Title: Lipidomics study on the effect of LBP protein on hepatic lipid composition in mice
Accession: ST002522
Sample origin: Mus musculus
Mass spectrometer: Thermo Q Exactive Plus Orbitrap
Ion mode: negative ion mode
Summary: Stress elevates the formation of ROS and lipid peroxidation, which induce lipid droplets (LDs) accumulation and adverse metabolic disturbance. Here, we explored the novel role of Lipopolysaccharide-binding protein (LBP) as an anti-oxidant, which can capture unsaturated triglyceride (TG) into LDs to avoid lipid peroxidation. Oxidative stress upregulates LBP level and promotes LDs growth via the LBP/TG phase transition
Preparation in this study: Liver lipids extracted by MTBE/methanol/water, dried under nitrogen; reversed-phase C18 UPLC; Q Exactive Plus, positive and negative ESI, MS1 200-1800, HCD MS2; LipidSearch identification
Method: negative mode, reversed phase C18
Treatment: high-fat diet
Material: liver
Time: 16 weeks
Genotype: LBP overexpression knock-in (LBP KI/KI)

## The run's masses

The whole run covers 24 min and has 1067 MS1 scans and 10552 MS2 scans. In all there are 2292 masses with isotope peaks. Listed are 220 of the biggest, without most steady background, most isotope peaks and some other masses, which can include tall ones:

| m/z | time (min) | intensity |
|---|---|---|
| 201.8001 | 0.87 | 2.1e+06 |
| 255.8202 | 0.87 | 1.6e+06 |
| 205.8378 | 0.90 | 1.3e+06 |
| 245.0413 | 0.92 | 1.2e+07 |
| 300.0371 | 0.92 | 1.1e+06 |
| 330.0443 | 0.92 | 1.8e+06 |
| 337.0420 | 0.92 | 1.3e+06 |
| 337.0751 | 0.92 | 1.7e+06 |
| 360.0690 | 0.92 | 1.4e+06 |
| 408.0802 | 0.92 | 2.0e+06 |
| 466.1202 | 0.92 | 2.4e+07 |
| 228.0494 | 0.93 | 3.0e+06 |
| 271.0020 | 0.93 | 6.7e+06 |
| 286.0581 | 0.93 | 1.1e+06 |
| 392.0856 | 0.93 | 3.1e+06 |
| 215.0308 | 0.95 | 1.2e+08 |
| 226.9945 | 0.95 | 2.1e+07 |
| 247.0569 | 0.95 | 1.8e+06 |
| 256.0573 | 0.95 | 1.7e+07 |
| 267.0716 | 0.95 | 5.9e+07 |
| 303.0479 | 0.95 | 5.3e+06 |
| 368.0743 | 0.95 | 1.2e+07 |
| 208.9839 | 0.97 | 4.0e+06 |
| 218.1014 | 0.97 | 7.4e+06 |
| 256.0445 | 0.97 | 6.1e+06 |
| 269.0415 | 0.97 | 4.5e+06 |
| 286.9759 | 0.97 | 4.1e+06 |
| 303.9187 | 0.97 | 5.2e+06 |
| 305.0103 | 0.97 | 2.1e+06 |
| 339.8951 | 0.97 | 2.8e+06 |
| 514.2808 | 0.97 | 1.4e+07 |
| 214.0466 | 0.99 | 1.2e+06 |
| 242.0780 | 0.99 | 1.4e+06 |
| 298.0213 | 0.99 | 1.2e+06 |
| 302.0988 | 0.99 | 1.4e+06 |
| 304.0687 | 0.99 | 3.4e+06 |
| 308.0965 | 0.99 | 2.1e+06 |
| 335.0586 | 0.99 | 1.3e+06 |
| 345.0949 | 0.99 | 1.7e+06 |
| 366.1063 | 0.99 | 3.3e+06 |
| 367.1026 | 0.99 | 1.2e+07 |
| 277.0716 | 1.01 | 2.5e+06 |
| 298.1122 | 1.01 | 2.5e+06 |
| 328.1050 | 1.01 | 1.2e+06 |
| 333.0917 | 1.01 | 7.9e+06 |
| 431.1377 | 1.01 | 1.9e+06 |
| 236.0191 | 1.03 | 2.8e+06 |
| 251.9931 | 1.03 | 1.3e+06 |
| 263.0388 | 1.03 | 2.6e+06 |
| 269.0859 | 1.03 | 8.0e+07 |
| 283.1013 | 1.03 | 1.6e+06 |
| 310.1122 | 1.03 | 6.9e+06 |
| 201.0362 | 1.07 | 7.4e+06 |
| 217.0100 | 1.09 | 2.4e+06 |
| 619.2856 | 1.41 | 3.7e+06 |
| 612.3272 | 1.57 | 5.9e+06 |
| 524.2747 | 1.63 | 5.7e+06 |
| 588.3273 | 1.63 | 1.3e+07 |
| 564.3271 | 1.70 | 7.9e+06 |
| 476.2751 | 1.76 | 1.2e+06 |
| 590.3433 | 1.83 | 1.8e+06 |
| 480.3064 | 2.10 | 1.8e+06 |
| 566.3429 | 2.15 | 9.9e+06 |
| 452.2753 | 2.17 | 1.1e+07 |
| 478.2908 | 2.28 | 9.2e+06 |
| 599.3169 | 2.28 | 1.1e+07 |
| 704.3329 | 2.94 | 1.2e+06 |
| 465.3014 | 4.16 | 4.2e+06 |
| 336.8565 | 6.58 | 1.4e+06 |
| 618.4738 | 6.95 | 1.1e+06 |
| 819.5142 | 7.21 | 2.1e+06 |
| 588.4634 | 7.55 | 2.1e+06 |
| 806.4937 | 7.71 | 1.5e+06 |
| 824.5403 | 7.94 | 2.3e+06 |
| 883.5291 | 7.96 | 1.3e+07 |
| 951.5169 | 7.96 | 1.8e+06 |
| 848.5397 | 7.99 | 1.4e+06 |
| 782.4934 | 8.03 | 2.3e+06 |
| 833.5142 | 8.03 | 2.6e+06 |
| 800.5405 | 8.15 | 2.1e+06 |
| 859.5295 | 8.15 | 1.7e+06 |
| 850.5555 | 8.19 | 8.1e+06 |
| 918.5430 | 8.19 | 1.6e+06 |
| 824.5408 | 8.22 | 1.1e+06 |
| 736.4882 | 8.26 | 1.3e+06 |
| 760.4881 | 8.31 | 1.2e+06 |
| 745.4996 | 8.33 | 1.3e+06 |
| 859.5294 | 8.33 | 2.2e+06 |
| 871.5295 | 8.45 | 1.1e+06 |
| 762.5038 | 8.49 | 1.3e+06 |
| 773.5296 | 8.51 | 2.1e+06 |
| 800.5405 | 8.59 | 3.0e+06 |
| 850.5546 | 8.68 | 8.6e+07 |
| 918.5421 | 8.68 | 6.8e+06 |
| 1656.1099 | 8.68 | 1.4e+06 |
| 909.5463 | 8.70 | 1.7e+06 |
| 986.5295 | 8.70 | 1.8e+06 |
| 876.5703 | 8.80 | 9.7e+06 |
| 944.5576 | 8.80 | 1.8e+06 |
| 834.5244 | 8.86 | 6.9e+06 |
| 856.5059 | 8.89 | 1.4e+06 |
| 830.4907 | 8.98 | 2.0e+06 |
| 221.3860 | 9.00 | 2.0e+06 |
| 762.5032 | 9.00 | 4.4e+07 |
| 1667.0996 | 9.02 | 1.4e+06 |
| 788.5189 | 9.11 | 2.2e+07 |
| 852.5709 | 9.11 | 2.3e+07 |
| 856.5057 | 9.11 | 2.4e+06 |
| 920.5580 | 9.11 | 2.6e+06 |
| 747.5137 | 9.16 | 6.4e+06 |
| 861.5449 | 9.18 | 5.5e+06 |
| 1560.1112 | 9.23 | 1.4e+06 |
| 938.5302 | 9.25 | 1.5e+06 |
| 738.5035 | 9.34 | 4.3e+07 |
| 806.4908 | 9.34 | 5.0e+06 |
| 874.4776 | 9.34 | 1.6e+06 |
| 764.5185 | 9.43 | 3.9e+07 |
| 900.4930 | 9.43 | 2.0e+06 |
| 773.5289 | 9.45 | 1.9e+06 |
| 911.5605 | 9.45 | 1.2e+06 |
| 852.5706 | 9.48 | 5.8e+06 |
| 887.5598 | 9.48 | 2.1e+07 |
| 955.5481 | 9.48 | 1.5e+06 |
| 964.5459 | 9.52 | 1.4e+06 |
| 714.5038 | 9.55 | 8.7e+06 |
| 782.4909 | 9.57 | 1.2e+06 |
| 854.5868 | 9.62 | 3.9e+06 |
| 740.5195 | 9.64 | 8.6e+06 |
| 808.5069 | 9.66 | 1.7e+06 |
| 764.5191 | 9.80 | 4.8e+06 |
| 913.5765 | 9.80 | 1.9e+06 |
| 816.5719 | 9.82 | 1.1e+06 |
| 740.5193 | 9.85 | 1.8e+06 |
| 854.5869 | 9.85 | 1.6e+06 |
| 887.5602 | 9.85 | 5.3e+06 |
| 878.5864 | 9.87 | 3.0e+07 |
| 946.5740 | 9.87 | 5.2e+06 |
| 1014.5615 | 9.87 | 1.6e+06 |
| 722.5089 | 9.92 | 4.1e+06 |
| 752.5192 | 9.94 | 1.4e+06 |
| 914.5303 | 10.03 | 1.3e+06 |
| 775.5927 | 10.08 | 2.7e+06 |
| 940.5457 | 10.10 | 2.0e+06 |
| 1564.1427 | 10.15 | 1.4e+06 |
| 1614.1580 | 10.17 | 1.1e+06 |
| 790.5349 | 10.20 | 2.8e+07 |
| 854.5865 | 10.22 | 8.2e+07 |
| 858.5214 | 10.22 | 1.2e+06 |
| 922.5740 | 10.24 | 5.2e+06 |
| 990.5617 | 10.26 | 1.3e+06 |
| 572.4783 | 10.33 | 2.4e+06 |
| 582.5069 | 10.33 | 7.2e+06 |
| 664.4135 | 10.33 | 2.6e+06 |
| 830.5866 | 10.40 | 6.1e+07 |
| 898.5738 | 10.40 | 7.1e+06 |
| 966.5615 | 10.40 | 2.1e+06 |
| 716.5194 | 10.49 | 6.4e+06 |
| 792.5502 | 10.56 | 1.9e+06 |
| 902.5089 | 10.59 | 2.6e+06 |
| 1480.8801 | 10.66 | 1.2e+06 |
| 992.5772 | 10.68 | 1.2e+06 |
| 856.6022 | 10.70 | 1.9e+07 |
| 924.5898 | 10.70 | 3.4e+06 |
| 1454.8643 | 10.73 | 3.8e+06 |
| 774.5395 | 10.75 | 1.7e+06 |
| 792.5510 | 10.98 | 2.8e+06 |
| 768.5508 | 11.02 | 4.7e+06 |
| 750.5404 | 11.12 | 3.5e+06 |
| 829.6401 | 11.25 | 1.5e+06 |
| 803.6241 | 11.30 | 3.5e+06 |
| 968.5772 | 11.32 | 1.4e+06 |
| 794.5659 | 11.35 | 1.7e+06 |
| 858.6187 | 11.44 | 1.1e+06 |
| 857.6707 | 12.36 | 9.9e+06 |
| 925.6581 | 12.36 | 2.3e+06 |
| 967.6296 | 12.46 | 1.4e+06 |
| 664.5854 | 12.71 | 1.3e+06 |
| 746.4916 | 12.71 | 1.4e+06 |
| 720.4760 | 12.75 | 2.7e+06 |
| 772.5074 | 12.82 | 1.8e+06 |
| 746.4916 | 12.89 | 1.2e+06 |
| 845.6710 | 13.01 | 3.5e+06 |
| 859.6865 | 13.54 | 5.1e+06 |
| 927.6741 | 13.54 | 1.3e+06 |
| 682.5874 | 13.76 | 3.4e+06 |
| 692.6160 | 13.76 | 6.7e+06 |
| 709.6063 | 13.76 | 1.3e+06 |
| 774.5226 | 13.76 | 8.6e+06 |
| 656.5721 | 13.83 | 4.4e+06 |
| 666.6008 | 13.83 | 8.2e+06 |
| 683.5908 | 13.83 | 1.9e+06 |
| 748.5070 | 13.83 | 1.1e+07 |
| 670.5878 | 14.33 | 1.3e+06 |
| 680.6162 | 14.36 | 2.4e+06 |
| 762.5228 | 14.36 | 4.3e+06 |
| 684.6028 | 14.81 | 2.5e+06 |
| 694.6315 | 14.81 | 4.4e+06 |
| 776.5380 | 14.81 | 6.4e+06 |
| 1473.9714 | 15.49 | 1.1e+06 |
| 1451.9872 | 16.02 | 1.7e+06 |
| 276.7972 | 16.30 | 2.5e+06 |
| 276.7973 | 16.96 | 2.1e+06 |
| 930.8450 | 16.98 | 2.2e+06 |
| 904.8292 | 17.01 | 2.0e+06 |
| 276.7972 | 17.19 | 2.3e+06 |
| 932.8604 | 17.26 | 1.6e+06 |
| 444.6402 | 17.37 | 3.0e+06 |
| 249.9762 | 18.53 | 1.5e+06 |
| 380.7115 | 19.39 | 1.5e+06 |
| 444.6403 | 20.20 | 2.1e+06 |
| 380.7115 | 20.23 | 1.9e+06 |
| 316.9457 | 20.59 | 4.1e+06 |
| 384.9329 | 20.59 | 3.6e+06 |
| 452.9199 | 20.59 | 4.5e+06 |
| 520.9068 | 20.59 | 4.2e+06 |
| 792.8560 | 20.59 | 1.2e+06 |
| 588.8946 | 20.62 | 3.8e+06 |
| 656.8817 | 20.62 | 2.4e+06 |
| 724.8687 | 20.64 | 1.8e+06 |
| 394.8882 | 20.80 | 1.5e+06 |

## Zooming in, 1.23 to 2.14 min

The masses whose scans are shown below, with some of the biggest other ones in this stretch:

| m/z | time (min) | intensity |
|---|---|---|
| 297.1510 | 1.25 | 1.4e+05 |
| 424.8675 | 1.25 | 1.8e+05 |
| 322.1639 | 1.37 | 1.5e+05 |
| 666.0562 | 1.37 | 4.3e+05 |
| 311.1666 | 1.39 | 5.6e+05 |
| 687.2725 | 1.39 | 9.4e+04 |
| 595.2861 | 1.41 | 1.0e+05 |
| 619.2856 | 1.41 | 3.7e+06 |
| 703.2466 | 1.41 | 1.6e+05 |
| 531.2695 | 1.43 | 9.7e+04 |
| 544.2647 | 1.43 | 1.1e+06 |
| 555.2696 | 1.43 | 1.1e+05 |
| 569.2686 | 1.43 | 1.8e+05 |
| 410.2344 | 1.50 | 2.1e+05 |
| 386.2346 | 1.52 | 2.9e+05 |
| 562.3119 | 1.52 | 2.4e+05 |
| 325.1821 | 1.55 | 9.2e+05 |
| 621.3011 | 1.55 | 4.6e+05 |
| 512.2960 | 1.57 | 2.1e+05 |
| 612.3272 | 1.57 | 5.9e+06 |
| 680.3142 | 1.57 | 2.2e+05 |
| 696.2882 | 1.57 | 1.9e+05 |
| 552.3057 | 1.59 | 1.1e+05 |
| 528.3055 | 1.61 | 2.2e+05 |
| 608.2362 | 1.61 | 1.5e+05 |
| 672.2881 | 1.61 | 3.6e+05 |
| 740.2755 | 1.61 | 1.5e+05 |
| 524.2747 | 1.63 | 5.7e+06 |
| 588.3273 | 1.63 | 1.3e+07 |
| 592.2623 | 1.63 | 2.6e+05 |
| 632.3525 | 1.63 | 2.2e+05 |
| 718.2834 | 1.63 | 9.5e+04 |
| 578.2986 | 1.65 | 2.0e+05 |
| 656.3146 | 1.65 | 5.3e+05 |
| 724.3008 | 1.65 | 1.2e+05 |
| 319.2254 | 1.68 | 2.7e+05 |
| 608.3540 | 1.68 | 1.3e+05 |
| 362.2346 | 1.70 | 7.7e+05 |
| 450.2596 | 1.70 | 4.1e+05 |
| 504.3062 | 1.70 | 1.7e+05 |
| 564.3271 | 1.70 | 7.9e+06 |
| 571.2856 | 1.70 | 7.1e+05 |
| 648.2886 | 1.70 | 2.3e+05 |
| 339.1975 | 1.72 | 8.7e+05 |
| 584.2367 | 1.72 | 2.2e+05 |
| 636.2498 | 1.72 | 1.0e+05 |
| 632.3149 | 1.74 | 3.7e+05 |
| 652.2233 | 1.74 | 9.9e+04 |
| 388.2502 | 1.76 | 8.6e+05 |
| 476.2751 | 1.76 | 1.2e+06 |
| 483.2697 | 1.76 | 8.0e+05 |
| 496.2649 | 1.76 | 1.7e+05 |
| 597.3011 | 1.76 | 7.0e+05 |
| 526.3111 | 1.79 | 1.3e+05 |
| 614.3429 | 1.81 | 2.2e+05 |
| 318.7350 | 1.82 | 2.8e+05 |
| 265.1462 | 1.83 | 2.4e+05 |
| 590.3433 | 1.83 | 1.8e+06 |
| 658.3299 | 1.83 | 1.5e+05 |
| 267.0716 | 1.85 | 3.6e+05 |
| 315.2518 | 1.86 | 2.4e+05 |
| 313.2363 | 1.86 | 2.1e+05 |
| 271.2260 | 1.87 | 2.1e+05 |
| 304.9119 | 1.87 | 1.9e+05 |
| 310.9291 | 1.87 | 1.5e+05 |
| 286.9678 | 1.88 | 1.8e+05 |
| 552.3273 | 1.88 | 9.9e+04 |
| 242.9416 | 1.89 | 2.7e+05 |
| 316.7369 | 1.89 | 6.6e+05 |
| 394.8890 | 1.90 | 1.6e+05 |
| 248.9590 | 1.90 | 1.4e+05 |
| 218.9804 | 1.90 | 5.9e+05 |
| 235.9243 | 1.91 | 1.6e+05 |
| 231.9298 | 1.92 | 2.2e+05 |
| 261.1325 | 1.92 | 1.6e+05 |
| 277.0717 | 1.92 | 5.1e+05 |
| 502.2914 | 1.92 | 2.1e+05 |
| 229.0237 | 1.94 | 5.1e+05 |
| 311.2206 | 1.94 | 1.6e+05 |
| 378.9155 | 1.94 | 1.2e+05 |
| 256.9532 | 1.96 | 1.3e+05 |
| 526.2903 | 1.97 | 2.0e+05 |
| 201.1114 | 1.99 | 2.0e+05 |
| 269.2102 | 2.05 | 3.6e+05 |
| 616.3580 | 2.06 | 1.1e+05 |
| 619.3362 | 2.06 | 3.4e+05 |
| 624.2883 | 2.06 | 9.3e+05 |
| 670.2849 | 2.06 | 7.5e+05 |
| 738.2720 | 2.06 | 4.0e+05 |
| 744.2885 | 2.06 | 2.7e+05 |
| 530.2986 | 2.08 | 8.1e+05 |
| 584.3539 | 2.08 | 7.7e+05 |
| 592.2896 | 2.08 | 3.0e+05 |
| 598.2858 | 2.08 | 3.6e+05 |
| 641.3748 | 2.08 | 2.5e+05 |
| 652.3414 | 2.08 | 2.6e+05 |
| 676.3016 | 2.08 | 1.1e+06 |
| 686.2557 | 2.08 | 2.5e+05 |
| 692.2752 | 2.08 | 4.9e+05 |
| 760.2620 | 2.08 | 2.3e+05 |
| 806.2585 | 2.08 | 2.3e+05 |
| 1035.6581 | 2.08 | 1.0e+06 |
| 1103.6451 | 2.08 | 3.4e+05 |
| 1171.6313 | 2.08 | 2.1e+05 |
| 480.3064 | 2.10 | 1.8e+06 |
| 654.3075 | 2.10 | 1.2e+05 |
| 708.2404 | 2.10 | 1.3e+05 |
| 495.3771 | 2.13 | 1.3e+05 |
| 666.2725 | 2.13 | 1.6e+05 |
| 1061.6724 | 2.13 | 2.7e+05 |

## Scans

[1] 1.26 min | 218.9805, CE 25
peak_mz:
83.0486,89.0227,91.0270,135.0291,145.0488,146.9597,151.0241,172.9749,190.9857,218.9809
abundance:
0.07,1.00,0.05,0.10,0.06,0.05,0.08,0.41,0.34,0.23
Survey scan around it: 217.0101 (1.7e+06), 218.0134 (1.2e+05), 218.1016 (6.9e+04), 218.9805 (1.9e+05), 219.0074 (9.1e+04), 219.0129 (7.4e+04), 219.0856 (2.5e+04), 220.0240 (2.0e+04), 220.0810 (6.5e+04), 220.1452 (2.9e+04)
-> Likely inorganic or metal-containing ion. Estimated probability 0.80.

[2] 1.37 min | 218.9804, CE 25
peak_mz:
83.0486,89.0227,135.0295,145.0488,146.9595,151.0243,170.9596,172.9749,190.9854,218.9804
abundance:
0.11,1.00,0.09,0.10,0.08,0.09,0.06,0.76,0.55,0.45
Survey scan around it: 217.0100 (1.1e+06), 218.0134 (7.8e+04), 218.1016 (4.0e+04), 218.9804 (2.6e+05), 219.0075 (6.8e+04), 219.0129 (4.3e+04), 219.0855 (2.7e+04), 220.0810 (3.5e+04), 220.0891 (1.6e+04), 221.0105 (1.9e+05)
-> Likely inorganic or metal-containing ion. Estimated probability 0.80.

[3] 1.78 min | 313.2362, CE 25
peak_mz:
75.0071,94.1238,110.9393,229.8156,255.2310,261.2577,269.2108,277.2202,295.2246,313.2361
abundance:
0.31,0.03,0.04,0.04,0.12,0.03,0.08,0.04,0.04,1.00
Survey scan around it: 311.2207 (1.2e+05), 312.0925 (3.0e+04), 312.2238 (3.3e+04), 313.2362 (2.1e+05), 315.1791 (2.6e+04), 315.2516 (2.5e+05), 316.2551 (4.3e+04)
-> C18H33O4-; most likely C18H34O4 as [M-H]-. No structure assigned.

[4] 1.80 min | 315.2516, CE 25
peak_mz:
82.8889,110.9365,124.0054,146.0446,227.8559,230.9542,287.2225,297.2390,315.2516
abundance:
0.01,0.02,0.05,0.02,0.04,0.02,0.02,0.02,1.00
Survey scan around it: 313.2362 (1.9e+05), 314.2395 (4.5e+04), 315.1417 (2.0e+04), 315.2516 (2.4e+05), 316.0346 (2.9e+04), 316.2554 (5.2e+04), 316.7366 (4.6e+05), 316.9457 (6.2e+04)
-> The ion is C18H35O4-. This scan alone may not settle the call.

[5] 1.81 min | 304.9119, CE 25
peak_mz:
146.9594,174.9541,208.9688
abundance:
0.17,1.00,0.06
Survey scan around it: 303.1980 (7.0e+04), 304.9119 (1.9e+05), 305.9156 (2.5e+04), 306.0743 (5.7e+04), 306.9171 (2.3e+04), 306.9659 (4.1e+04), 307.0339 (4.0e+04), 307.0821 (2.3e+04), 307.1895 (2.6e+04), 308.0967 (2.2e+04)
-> Likely inorganic or metal-containing ion. This scan alone may not settle the call. Estimated probability 0.78.

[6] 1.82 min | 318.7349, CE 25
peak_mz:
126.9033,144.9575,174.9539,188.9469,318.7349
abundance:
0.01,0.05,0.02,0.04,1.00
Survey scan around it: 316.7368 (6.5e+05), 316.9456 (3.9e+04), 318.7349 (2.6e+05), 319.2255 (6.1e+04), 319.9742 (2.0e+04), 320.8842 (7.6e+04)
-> Likely inorganic or metal-containing ion. Estimated probability 0.80.

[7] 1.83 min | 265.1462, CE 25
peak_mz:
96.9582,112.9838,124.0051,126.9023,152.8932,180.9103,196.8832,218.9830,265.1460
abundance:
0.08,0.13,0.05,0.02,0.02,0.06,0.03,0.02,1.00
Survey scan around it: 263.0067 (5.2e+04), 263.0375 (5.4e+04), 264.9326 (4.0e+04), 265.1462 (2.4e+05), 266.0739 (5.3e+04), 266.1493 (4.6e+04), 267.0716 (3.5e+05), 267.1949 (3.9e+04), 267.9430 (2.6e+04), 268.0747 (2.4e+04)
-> Likely inorganic or metal-containing ion. Estimated probability 0.80.

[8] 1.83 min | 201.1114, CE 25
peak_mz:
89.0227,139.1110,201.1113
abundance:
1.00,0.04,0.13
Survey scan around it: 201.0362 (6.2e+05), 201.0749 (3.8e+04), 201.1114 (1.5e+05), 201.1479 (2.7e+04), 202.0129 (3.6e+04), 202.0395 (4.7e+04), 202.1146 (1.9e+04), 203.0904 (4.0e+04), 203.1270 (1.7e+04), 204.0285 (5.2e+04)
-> Best ion formula, uncertain: C10H17O4-. Some main peaks are unassigned, so the spectrum may be mixed. The spectrum may be mixed.

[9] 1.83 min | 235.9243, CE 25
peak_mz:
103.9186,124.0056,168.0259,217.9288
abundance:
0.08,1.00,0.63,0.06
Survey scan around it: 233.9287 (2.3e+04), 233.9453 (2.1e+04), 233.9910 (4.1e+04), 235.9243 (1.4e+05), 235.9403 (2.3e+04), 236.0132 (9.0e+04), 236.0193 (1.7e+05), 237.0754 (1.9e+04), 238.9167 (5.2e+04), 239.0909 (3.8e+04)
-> Likely inorganic or metal-containing ion. This scan alone may not settle the call. Estimated probability 0.78. The spectrum may be mixed.

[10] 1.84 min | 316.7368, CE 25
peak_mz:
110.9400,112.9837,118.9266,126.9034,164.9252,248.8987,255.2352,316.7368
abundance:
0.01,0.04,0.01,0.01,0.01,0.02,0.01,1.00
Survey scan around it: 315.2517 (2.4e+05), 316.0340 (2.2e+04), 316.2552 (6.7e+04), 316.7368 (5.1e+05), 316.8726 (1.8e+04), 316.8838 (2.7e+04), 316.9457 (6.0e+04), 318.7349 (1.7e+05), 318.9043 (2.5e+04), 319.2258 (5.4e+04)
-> Likely inorganic or metal-containing ion. Estimated probability 0.80.

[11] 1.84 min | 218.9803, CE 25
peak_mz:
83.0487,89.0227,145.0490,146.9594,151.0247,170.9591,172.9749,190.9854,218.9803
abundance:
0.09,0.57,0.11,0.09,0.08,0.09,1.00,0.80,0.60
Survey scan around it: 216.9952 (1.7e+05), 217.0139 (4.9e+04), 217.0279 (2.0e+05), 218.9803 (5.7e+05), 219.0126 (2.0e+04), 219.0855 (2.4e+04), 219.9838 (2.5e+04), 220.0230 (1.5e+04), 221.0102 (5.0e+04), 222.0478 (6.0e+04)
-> Likely inorganic or metal-containing ion. Estimated probability 0.80.

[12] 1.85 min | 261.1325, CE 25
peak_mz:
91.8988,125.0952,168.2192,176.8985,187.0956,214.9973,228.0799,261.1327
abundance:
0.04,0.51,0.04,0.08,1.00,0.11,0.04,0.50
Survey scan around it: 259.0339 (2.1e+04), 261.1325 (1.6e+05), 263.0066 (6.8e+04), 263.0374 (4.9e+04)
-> Best ion formula, uncertain: C12H21O6-. Estimated probability 0.51.
Fragment ions:
125.0952: C8H13O-
187.0956: C9H15O4-
261.1327: precursor

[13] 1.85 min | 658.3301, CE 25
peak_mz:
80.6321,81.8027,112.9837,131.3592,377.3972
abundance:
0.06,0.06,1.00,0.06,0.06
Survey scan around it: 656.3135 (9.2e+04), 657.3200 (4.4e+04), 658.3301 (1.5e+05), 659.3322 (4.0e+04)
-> Best ion formula, uncertain: C30H54NNaO11P-. Another ion of the same compound would help confirm this. Some main peaks are unassigned, so the spectrum may be mixed.

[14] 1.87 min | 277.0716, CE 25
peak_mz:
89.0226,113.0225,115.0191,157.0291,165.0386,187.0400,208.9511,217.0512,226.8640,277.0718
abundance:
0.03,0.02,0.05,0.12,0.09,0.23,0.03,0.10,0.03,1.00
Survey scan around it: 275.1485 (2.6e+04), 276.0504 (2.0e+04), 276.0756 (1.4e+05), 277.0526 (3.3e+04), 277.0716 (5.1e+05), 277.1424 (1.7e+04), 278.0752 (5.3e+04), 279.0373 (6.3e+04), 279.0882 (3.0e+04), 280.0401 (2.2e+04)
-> Losses from the precursor: C2H4O2 to 217.0512, C6H10O5 to 115.0191.

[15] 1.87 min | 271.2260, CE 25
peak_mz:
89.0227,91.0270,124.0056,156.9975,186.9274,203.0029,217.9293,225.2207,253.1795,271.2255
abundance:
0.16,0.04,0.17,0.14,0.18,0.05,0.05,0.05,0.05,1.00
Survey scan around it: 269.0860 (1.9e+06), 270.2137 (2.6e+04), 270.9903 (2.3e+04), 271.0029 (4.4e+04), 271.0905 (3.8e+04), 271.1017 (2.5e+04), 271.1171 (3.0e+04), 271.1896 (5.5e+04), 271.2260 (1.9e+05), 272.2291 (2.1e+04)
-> Best ion formula, uncertain: C16H31O3-. This scan alone may not settle the call. The spectrum may be mixed.

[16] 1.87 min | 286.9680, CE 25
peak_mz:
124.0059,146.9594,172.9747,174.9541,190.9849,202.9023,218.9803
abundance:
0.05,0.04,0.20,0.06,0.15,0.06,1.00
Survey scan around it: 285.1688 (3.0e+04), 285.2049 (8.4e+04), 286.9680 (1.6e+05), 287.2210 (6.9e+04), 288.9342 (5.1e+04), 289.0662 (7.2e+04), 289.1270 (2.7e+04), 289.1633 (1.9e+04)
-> Likely inorganic or metal-containing ion. Estimated probability 0.80.

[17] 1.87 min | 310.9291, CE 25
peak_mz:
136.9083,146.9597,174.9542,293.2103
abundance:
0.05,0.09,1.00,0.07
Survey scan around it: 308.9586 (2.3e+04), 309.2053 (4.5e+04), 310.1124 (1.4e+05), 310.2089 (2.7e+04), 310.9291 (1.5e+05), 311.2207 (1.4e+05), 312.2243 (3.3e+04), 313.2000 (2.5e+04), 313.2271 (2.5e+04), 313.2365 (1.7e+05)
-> Likely inorganic or metal-containing ion. Estimated probability 0.80.

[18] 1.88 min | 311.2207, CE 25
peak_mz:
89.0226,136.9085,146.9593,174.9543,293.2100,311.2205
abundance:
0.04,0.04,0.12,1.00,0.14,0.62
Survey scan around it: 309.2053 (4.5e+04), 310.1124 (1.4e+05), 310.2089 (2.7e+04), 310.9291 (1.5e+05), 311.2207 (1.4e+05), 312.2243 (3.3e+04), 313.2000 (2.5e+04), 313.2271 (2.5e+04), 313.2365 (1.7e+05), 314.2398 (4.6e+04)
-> Best ion formula, uncertain: C18H31O4-. Some main peaks are unassigned, so the spectrum may be mixed. The spectrum may be mixed.

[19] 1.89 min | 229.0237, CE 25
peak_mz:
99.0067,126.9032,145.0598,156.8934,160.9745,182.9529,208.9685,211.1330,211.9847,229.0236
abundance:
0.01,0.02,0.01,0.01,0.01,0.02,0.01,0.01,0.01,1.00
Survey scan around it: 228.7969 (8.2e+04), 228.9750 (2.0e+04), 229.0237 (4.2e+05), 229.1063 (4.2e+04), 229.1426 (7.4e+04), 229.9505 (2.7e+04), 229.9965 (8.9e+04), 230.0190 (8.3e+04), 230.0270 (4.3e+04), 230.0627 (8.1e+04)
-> Likely inorganic or metal-containing ion. Estimated probability 0.80.

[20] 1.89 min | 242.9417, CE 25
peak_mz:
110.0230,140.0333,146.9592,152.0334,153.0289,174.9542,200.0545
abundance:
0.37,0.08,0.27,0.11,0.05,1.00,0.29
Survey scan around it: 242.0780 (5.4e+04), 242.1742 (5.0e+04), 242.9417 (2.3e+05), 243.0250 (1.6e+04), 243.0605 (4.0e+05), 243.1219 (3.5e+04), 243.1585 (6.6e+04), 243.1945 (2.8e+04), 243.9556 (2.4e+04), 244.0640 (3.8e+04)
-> Likely inorganic or metal-containing ion. Estimated probability 0.80. The spectrum may be mixed.

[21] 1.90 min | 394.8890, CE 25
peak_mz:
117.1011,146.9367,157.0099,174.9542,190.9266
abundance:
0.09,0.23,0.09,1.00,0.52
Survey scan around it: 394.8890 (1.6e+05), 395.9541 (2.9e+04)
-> Likely copper adduct ion: CuC6H3N3O12Na-. Estimated probability 0.63.

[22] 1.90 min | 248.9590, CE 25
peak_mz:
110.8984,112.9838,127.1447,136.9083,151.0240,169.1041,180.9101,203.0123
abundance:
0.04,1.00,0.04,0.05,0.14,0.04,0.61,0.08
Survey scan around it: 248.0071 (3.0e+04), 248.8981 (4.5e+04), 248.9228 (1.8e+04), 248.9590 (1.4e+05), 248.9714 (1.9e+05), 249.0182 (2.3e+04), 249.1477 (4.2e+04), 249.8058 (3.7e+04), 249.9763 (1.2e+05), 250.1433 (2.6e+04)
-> The ion is C10H2O6P-. May be an in-source fragment. The spectrum may be mixed.

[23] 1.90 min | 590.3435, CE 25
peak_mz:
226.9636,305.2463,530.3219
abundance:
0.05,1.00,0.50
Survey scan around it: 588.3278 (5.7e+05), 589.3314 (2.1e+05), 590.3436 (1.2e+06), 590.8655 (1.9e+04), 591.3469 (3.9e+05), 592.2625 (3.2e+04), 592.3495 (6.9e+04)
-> Lipid: LPC 20:3 (C28H52NO7P, [M+HCOO]-).
Fragment ions:
305.2463: C20H33O2-
530.3219: C27H49NO7P-

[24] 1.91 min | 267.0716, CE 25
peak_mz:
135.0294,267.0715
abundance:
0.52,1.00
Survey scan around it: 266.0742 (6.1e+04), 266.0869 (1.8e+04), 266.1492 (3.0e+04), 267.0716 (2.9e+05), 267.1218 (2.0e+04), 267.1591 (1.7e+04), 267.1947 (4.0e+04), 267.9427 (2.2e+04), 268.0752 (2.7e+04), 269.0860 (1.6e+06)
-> Best ion formula, uncertain: C10H11N4O5-. Estimated probability 0.54.
Ranked candidates for C10H12N4O5 [M-H]-:
Inosine, O=c1nc[nH]c2c1ncn2C1OC(CO)C(O)C1O 0.38
Allopurinol riboside, OCC1OC(n2ncc3c(O)ncnc32)C(O)C1O 0.03
other 0.59

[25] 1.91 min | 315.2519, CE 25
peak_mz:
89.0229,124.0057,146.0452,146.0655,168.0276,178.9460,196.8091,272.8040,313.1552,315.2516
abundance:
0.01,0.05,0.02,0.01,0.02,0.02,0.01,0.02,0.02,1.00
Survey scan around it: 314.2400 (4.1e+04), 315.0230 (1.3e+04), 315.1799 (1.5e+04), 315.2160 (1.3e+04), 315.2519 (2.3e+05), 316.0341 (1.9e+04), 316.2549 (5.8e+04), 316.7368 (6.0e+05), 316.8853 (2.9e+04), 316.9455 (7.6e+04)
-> The ion is C18H35O4-. This scan alone may not settle the call.

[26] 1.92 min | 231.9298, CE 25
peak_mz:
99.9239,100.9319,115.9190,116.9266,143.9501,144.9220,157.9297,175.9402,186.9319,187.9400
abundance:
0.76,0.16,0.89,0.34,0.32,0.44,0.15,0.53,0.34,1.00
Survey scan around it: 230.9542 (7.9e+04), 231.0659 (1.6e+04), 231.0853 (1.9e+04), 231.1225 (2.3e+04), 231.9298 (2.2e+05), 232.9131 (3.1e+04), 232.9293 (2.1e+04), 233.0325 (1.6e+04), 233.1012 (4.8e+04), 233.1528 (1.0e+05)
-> Likely inorganic or metal-containing ion. Estimated probability 0.80.

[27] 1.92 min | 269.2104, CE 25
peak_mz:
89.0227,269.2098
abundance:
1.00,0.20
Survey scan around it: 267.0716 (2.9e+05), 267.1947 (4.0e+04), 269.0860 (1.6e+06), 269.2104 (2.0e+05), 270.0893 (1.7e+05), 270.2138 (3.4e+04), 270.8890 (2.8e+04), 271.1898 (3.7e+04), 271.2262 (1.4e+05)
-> The ion is C16H29O3-. This scan alone may not settle the call. Some main peaks are unassigned, so the spectrum may be mixed. The spectrum may be mixed.

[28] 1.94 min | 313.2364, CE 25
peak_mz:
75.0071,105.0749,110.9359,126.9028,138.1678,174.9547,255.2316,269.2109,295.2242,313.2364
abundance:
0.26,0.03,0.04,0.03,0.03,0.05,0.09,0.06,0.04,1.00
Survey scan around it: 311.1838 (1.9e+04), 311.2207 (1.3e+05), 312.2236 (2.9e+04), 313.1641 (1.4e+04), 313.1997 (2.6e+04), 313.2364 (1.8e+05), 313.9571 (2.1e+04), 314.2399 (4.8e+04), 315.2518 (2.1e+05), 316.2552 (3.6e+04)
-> C18H33O4-; most likely C18H34O4 as [M-H]-. No structure assigned.

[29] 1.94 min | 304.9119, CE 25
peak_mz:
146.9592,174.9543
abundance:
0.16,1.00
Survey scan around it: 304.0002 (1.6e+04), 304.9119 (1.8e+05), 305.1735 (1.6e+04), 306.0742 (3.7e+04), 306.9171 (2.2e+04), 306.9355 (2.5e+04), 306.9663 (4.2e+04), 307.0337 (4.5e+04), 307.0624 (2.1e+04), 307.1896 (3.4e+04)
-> Likely inorganic or metal-containing ion. This scan alone may not settle the call. Estimated probability 0.78.

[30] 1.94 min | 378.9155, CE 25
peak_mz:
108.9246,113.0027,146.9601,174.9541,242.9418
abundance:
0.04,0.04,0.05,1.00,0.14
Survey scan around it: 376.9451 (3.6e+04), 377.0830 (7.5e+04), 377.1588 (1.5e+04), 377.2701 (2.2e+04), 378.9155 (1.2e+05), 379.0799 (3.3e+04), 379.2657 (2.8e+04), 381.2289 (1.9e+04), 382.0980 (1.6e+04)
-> Likely inorganic or metal-containing ion. Estimated probability 0.80.

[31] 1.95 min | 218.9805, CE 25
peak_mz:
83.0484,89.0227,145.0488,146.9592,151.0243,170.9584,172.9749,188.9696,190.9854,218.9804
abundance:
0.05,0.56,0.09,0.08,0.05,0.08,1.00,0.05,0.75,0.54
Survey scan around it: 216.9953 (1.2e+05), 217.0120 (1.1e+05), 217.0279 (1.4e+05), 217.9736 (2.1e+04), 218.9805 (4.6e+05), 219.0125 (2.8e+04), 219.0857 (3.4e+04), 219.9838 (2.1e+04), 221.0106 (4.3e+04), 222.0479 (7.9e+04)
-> Likely inorganic or metal-containing ion. Estimated probability 0.80.

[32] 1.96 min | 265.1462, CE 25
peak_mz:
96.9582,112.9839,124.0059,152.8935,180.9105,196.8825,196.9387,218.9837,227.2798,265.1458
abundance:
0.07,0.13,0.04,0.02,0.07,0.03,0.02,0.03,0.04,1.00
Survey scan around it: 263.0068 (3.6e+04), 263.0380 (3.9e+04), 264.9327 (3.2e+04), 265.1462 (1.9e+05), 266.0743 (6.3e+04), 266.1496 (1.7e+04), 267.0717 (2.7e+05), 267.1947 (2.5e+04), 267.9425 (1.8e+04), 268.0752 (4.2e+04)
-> Likely inorganic or metal-containing ion. Estimated probability 0.80.

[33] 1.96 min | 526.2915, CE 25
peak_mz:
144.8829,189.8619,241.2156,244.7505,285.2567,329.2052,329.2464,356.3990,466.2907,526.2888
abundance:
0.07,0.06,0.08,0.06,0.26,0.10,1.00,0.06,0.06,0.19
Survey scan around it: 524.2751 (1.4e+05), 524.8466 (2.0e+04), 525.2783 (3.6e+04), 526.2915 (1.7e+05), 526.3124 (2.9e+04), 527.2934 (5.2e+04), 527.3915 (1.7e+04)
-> Likely the lipid LPE 22:5 (C27H46NO7P, [M-H]-). Estimated probability 0.86.
Fragment ions:
241.2156: C15H29O2-
285.2567: C21H33-
329.2464: C22H33O2-
526.2888: precursor

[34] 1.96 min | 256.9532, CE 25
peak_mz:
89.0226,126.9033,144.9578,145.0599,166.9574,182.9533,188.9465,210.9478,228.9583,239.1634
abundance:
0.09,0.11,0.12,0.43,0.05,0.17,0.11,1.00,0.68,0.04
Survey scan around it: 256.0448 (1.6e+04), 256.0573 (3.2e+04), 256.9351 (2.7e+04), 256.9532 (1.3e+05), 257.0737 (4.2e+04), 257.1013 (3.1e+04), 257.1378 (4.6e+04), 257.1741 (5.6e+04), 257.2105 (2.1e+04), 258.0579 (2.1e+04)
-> Likely inorganic or metal-containing ion. Estimated probability 0.80. The spectrum may be mixed.

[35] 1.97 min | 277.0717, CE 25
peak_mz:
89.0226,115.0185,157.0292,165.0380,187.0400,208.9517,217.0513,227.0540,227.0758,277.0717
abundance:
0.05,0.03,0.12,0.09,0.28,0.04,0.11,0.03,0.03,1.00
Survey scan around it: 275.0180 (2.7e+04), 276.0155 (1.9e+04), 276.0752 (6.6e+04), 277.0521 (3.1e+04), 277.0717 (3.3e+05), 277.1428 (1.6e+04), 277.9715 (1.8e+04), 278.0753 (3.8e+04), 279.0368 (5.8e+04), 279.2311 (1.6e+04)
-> Losses from the precursor: C2H4O2 to 217.0513, C6H10O5 to 115.0185.

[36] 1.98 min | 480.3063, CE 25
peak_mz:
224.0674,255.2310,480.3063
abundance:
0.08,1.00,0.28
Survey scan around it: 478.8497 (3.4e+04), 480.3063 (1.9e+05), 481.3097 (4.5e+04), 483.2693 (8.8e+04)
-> C23H47NO7P-; most likely C23H48NO7P as [M-H]-. No structure assigned. Estimated probability 0.99. Likely class: Glycerophospholipids.
Fragment ions:
224.0674: C7H15NO5P-
255.2310: C16H31O2-
480.3063: precursor

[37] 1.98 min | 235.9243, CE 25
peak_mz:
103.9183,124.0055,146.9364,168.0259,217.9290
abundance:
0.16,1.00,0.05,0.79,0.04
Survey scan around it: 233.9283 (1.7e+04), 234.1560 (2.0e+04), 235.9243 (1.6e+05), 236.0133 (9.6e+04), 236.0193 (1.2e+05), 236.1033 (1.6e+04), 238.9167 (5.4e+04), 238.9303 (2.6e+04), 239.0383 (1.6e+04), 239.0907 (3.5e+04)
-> Likely inorganic or metal-containing ion. This scan alone may not settle the call. Estimated probability 0.78. The spectrum may be mixed.

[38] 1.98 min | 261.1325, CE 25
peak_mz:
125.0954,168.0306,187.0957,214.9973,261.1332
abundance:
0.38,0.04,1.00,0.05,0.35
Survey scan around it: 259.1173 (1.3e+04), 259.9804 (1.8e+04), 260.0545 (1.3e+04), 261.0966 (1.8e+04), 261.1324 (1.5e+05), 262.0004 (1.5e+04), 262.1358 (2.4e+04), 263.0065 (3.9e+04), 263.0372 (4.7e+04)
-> Best ion formula, uncertain: C12H21O6-. Estimated probability 0.51.
Fragment ions:
125.0954: C8H13O-
187.0957: C9H15O4-
261.1332: precursor

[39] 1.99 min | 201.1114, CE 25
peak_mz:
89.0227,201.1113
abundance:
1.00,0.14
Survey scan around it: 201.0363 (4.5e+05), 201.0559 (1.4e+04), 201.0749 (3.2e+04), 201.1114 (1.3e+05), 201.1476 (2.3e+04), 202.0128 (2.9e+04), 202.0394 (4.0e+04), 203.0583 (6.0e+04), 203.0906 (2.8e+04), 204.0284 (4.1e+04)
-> Best ion formula, uncertain: C10H17O4-. Some main peaks are unassigned, so the spectrum may be mixed. The spectrum may be mixed.

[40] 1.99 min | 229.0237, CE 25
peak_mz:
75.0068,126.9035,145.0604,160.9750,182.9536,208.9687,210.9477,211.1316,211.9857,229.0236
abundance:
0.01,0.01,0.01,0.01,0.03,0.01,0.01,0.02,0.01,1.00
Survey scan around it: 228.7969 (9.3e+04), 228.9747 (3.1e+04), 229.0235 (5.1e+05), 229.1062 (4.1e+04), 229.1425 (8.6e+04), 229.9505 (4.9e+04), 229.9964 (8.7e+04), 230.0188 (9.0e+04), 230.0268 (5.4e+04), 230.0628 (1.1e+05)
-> Likely inorganic or metal-containing ion. Estimated probability 0.80.

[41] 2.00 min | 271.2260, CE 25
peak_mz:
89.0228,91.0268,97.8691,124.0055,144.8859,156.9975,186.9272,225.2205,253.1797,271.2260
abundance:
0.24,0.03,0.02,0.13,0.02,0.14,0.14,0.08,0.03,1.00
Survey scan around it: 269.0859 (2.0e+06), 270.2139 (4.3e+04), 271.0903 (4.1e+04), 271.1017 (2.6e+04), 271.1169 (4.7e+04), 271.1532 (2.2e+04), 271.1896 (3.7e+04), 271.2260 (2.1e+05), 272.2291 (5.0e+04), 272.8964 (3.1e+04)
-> The ion is C16H31O3-. May be an in-source fragment.

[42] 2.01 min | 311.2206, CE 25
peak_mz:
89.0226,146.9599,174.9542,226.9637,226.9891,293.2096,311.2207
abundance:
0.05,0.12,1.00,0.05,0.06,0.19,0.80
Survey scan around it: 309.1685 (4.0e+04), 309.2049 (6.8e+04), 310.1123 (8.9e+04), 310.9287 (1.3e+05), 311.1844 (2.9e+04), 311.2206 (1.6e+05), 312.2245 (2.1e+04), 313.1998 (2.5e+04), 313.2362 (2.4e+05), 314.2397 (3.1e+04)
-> Best ion formula, uncertain: C18H31O4-. Some main peaks are unassigned, so the spectrum may be mixed.

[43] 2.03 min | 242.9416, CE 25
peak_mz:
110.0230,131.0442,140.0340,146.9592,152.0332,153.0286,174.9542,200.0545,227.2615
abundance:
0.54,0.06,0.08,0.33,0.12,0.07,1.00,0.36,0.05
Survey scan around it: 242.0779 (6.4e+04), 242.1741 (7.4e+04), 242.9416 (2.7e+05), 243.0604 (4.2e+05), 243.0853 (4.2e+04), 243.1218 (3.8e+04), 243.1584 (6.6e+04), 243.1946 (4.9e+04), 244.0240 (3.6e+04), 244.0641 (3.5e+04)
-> Likely inorganic or metal-containing ion. Estimated probability 0.80. The spectrum may be mixed.

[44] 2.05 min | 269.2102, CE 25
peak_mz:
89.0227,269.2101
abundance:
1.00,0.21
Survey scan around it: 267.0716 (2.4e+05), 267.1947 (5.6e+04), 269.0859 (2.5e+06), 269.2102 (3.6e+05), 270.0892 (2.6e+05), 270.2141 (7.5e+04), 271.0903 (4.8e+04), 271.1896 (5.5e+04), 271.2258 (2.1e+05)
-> The ion is C16H29O3-. This scan alone may not settle the call. Some main peaks are unassigned, so the spectrum may be mixed. The spectrum may be mixed.

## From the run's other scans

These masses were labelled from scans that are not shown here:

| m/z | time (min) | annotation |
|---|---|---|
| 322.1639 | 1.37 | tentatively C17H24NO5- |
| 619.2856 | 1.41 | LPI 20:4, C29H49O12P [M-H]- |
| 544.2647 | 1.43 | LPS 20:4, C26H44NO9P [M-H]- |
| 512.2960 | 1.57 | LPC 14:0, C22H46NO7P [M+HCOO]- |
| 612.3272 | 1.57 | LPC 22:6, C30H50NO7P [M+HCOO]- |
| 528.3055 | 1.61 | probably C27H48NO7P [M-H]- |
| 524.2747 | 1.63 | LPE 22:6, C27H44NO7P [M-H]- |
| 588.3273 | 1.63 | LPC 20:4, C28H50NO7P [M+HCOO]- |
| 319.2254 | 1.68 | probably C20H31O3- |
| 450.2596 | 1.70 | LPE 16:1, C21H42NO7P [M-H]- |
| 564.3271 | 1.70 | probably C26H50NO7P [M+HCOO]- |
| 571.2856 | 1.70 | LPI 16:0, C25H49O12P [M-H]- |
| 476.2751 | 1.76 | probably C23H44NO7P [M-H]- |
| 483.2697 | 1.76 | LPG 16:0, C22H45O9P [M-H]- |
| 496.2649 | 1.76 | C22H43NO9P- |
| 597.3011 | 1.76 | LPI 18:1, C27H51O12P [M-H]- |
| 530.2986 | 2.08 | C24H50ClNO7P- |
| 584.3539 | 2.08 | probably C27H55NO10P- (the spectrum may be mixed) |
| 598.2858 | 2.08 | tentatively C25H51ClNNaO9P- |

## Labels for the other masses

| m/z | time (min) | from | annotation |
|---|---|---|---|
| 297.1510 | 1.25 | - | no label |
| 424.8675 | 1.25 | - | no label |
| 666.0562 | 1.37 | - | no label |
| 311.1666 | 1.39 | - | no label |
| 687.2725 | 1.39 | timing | probably [M-H+HCOONa]- of the molecule that gives 619.2856 (LPI 20:4) |
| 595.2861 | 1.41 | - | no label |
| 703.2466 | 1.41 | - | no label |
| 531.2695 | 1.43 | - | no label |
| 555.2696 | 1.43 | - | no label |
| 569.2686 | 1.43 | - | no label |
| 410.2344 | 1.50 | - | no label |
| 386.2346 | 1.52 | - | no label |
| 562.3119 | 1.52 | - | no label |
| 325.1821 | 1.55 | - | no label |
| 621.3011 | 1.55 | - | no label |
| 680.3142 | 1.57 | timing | probably [M+HCOO+HCOONa]- of the molecule that gives 612.3272 (LPC 22:6) |
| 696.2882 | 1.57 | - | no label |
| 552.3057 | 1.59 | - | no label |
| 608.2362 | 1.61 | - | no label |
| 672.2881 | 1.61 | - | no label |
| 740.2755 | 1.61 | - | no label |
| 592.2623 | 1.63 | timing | probably [M-H+HCOONa]- of the molecule that gives 524.2747 (LPE 22:6) |
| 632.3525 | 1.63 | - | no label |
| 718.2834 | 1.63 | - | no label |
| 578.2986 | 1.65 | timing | probably [M+Cl]- of the molecule that gives 588.3273 (LPC 20:4) |
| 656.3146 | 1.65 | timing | probably [M+HCOO+HCOONa]- of the molecule that gives 588.3273 (LPC 20:4) |
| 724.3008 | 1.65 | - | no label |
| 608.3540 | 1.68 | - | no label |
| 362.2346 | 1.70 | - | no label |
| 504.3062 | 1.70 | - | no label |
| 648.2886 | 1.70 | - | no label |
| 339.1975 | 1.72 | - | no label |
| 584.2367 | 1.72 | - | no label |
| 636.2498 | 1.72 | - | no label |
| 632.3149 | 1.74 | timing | probably [M+HCOO+HCOONa]- of the molecule that gives 564.3271 (C26H50NO7P) |
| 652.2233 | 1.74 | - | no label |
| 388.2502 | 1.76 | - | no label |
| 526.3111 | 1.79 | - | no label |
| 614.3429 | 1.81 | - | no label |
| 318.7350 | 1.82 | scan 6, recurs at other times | probably an inorganic or metal-containing ion (perhaps background, or a peak's tail) |
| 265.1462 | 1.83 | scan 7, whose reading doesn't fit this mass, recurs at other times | no label (perhaps background, or a peak's tail) |
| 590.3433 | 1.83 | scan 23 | LPC 20:3, C28H52NO7P [M+HCOO]- |
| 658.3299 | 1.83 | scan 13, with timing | probably [M+HCOO+HCOONa]- of the molecule that gives 590.3433 (LPC 20:3) |
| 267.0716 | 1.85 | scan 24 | tentatively C10H11N4O5- |
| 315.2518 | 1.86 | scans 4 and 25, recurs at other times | probably C18H35O4- (perhaps background, or a peak's tail) |
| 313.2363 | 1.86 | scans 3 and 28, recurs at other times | probably C18H34O4 [M-H]- (perhaps background, or a peak's tail) |
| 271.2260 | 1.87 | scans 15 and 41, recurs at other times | tentatively C16H31O3- (the spectrum may be mixed) (perhaps background, or a peak's tail) |
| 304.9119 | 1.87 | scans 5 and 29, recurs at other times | probably an inorganic or metal-containing ion (perhaps background, or a peak's tail) |
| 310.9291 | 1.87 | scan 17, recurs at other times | probably an inorganic or metal-containing ion (perhaps background, or a peak's tail) |
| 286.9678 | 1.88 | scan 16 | probably an inorganic or metal-containing ion |
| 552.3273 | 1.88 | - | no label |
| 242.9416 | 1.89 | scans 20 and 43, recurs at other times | probably an inorganic or metal-containing ion (perhaps background, or a peak's tail) |
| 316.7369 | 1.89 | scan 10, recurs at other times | probably an inorganic or metal-containing ion (perhaps background, or a peak's tail) |
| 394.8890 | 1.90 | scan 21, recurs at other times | probably a copper adduct ion (perhaps background, or a peak's tail) |
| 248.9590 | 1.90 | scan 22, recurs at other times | probably C10H2O6P- (the spectrum may be mixed) (perhaps background, or a peak's tail) |
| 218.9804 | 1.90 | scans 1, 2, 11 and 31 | probably an inorganic or metal-containing ion |
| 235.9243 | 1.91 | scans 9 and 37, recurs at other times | probably an inorganic or metal-containing ion (perhaps background, or a peak's tail) |
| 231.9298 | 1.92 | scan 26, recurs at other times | probably an inorganic or metal-containing ion (perhaps background, or a peak's tail) |
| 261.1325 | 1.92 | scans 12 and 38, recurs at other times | tentatively C12H21O6- (perhaps background, or a peak's tail) |
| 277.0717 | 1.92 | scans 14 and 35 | no label |
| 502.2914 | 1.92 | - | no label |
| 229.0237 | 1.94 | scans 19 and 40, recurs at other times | probably an inorganic or metal-containing ion (perhaps background, or a peak's tail) |
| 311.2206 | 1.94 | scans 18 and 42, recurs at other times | tentatively C18H31O4- (the spectrum may be mixed) (perhaps background, or a peak's tail) |
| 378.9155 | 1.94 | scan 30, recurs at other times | probably an inorganic or metal-containing ion (perhaps background, or a peak's tail) |
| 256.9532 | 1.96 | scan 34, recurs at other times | probably an inorganic or metal-containing ion (perhaps background, or a peak's tail) |
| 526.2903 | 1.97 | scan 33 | likely LPE 22:5, C27H46NO7P [M-H]- |
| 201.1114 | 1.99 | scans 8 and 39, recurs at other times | tentatively C10H17O4- (the spectrum may be mixed) (perhaps background, or a peak's tail) |
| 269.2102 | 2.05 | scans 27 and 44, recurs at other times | probably C16H29O3- (the spectrum may be mixed) (perhaps background, or a peak's tail) |
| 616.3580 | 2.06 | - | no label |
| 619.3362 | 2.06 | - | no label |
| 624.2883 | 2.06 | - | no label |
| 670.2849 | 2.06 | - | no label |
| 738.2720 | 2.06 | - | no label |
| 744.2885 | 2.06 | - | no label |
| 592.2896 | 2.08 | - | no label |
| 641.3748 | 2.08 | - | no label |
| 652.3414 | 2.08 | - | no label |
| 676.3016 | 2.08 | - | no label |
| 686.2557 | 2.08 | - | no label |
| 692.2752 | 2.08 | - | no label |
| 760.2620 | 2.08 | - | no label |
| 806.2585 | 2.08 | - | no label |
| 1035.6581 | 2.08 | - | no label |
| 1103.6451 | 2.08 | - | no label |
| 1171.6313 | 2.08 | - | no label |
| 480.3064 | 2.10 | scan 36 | probably C23H48NO7P [M-H]- |
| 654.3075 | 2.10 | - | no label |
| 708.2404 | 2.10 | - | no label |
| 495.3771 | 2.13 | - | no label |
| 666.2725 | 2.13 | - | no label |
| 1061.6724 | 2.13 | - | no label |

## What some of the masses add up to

- At 1.41 min, 2 masses probably come from one molecule, LPI 20:4 (C29H49O12P): 619.2856 [M-H]- and 687.2725 [M-H+HCOONa]-.
- At 1.57 min, 2 masses probably come from one molecule, LPC 22:6 (C30H50NO7P): 612.3272 [M+HCOO]- and 680.3142 [M+HCOO+HCOONa]-.
- At 1.63 min, 3 masses probably come from one molecule, LPC 20:4 (C28H50NO7P): 588.3273 [M+HCOO]-, 578.2986 [M+Cl]- and 656.3146 [M+HCOO+HCOONa]-.
- At 1.63 min, 2 masses probably come from one molecule, LPE 22:6 (C27H44NO7P): 524.2747 [M-H]- and 592.2623 [M-H+HCOONa]-.
- At 1.70 min, 2 masses probably come from one molecule, C26H50NO7P: 564.3271 [M+HCOO]- and 632.3149 [M+HCOO+HCOONa]-.
- At 1.83 min, 2 masses probably come from one molecule, LPC 20:3 (C28H52NO7P): 590.3433 [M+HCOO]- and 658.3299 [M+HCOO+HCOONa]-.